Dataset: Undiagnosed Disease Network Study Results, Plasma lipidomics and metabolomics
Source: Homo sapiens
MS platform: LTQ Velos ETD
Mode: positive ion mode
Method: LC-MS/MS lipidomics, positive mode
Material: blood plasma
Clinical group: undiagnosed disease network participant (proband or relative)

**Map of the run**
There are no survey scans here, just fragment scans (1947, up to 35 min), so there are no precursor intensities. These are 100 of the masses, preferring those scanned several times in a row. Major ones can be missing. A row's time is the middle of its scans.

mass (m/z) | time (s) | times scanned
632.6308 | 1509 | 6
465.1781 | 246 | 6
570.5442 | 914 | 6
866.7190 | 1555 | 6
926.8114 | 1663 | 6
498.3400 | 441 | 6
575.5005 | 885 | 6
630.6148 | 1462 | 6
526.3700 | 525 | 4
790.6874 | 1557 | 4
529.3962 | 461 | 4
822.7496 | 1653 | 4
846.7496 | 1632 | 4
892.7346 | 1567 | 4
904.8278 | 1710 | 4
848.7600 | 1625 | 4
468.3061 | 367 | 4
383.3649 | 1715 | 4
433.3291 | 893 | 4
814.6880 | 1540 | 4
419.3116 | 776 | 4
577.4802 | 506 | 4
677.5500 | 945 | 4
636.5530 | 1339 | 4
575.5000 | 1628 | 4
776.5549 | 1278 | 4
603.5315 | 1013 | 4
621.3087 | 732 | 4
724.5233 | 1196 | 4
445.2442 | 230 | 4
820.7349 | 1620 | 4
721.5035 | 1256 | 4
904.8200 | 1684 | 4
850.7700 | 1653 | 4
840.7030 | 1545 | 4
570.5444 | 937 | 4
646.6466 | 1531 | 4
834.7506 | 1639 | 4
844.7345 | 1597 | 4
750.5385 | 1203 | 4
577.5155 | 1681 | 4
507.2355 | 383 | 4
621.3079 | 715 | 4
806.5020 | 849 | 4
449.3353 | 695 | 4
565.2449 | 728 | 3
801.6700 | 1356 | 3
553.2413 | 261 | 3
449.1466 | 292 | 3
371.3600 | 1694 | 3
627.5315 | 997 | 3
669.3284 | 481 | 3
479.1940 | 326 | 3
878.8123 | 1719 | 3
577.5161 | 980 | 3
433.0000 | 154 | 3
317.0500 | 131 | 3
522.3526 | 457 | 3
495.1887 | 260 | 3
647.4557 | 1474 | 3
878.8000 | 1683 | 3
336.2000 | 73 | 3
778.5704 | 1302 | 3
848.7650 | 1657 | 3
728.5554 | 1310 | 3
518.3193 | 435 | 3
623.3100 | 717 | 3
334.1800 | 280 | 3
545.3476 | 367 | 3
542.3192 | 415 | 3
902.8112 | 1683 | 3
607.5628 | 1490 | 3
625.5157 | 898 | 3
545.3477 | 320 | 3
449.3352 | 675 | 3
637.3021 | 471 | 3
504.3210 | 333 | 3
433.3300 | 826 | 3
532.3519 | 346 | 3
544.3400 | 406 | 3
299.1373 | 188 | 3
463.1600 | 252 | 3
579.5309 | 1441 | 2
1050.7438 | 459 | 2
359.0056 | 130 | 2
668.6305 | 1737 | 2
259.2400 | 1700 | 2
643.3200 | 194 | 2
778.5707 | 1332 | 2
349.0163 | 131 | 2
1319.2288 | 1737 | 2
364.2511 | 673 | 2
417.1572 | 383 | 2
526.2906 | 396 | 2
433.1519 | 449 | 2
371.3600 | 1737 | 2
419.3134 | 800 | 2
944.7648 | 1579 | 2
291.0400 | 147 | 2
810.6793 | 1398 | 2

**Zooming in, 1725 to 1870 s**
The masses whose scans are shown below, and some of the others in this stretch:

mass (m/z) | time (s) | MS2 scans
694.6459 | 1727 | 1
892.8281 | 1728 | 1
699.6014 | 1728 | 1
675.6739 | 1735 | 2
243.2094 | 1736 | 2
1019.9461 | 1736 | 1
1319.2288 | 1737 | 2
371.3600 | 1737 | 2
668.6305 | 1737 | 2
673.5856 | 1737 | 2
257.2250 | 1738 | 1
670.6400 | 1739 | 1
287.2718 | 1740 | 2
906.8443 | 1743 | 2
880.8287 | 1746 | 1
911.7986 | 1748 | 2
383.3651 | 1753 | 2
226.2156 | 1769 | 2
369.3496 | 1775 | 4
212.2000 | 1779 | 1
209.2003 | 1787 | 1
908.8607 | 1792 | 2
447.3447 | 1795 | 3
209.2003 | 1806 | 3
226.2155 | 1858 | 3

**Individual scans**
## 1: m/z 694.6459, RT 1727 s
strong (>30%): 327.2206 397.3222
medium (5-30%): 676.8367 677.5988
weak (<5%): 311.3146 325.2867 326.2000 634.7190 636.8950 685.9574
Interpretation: Best ion formula, uncertain: C47H84NO2+. This scan alone may not settle the call. Some main peaks are unassigned, so the spectrum may be mixed.

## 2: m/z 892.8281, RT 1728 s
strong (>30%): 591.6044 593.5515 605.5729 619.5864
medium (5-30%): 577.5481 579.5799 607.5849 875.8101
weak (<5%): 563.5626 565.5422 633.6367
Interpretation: The ion is C56H110NO6+.
Peak formulas, by exact mass:
- m/z 591.6044 C40H79O2+

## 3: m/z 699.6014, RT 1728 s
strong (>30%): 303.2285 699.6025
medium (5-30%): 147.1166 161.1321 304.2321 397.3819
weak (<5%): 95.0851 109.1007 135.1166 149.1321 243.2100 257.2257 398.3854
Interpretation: Likely SE 29:1/18:2, CCCCCC=CCC=CCCCCCCCC(=O)OC1CCC2(C)C(=CCC3C2CCC2(C)C(C(C)CCC(CC)C(C)C)CCC32)C1 or a close isomer (C47H80O2, [M+Na]+). Class: Steroids and steroid derivatives.
Peak formulas, by exact mass:
- m/z 147.1166 C11H15+
- m/z 161.1321 C12H17+
- m/z 303.2285 C18H32NaO2+
- m/z 397.3819 C29H49+
- m/z 699.6025 C47H80NaO2+ (precursor)

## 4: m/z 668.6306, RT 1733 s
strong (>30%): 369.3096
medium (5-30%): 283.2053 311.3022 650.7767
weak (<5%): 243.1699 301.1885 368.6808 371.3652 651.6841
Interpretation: The ion is C45H82NO2+. This scan alone may not settle the call. Some main peaks are unassigned, so the spectrum may be mixed.

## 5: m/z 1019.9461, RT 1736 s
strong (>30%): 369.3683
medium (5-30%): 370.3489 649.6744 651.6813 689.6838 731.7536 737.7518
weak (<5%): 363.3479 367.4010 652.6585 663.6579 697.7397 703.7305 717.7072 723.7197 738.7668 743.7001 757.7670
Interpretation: Best ion formula, uncertain: C72H123O2+. This scan alone may not settle the call. Some main peaks are unassigned, so the spectrum may be mixed.

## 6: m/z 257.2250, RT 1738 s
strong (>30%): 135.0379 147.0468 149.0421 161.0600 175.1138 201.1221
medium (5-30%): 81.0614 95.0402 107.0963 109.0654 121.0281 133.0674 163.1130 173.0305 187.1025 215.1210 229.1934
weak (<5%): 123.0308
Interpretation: The ion is C19H29+. This scan alone may not settle the call. Some main peaks are unassigned, so the spectrum may be mixed.

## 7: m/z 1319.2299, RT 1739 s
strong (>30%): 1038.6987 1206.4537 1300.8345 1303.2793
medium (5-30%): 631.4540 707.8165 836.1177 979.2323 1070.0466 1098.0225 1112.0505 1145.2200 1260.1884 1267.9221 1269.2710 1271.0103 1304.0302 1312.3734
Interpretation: The ion is C90H160NO4+. Another ion of the same compound would help confirm this. Some main peaks are unassigned, so the spectrum may be mixed.

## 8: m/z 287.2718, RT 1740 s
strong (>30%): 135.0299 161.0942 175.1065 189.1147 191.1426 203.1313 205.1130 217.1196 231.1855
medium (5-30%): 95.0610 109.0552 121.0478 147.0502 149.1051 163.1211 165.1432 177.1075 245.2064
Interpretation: The ion is C21H35+. This scan alone may not settle the call. Some main peaks are unassigned, so the spectrum may be mixed.

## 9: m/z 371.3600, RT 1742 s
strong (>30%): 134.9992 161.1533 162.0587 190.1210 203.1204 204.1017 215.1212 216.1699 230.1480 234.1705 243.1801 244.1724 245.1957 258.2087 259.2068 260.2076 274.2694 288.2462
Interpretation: By mass alone: 161.1533 C9H21O2+. Formula: undetermined. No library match.

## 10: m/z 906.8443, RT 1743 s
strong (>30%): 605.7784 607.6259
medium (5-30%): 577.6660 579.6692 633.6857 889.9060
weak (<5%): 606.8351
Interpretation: Best ion formula, uncertain: C57H112NO6+. This scan alone may not settle the call.

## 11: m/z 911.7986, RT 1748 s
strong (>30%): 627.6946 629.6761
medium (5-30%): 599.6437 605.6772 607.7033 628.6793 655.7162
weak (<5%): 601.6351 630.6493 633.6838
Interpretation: The ion is C57H108NaO6+. This scan alone may not settle the call.

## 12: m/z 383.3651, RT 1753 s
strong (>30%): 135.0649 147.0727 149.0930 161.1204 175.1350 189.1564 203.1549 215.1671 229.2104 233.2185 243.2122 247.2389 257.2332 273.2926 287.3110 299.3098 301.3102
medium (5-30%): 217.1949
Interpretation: The ion is C28H47+. This scan alone may not settle the call. Some main peaks are unassigned, so the spectrum may be mixed.

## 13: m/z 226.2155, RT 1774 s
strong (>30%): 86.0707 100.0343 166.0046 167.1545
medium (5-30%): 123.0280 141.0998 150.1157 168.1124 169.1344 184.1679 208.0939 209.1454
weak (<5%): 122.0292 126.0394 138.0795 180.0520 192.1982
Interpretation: Formula: undetermined. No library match.

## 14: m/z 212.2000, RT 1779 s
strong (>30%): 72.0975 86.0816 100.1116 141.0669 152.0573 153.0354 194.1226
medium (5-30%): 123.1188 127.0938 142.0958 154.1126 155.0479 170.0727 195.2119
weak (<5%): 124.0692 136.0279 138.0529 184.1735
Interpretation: Best ion formula, uncertain: C13H26NO+. This scan alone may not settle the call. Some main peaks are unassigned, so the spectrum may be mixed.

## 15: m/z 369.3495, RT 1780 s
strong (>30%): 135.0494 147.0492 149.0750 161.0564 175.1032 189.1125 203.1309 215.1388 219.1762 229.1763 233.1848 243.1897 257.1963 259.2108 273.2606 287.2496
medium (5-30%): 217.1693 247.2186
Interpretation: Best ion formula, uncertain: C27H45+. This scan alone may not settle the call. Some main peaks are unassigned, so the spectrum may be mixed.

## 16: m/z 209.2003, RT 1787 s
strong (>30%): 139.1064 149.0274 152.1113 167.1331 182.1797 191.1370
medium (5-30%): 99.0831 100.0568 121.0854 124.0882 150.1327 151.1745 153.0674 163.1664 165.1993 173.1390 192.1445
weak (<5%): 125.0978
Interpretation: The ion is C13H25N2+. This scan alone may not settle the call. Some main peaks are unassigned, so the spectrum may be mixed.

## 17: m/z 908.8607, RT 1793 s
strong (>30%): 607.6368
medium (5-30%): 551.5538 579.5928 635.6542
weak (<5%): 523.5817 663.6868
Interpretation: Likely formula C57H110O6 ([M+NH4]+, ion C57H114NO6+).
Peak formulas, by exact mass:
- m/z 607.6368 C41H83O2+

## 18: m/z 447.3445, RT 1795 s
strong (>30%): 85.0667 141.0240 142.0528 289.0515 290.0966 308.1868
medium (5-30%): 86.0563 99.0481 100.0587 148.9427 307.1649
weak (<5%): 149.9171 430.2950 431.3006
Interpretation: Best ion formula, uncertain: C28H47O4+. This scan alone may not settle the call. Some main peaks are unassigned, so the spectrum may be mixed.

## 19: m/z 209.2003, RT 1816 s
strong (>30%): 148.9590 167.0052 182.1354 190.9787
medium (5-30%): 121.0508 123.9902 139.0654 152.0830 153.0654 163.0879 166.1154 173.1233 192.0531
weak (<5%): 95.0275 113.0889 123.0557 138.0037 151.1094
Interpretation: Formula: undetermined. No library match.

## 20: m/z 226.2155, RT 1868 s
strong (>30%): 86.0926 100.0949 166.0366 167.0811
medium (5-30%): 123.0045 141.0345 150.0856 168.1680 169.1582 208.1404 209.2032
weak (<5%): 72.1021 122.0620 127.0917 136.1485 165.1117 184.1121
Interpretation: By mass alone: 169.1582 C11H21O+. Formula: undetermined. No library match.

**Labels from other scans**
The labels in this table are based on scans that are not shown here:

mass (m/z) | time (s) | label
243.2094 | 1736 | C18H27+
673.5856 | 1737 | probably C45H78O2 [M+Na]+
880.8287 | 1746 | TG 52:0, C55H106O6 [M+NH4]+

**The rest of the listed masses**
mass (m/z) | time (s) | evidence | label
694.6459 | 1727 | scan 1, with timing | probably [M+NH4]+ of the molecule that gives 699.6014 (likely SE 29:1/18:2 or an isomer)
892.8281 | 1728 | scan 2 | C56H110NO6+
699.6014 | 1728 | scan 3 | likely SE 29:1/18:2 or an isomer, C47H80O2 [M+Na]+
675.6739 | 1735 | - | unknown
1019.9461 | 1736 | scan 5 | tentatively C72H123O2+ (the spectrum may be mixed)
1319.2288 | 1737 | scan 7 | probably C90H160NO4+ (the spectrum may be mixed)
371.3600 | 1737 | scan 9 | unknown
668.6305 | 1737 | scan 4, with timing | probably [M+NH4]+ of the molecule that gives 673.5856 (C45H78O2)
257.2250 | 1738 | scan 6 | probably C19H29+ (the spectrum may be mixed)
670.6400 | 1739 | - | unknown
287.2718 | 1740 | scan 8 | probably C21H35+ (the spectrum may be mixed)
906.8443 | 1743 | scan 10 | tentatively C57H112NO6+
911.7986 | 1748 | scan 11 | probably C57H108NaO6+
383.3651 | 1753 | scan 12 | probably C28H47+ (the spectrum may be mixed)
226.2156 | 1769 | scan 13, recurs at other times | unknown (perhaps background, or a peak's tail)
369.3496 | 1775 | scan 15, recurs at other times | tentatively C27H45+ (the spectrum may be mixed) (perhaps background, or a peak's tail)
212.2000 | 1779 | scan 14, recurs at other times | tentatively C13H26NO+ (the spectrum may be mixed) (perhaps background, or a peak's tail)
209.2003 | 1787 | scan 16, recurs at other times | probably C13H25N2+ (the spectrum may be mixed) (perhaps background, or a peak's tail)
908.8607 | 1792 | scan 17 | probably C57H110O6 [M+NH4]+
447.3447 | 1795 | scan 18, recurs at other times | tentatively C28H47O4+ (the spectrum may be mixed) (perhaps background, or a peak's tail)
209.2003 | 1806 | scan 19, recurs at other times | unknown (perhaps background, or a peak's tail)
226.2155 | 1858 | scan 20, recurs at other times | unknown (perhaps background, or a peak's tail)

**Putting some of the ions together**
- At 1728 s, 2 masses probably come from one molecule, likely SE 29:1/18:2 or an isomer (C47H80O2): 699.6014 [M+Na]+ and 694.6459 [M+NH4]+.
- At 1737 s, 2 masses probably come from one molecule, C45H78O2: 673.5856 [M+Na]+ and 668.6305 [M+NH4]+.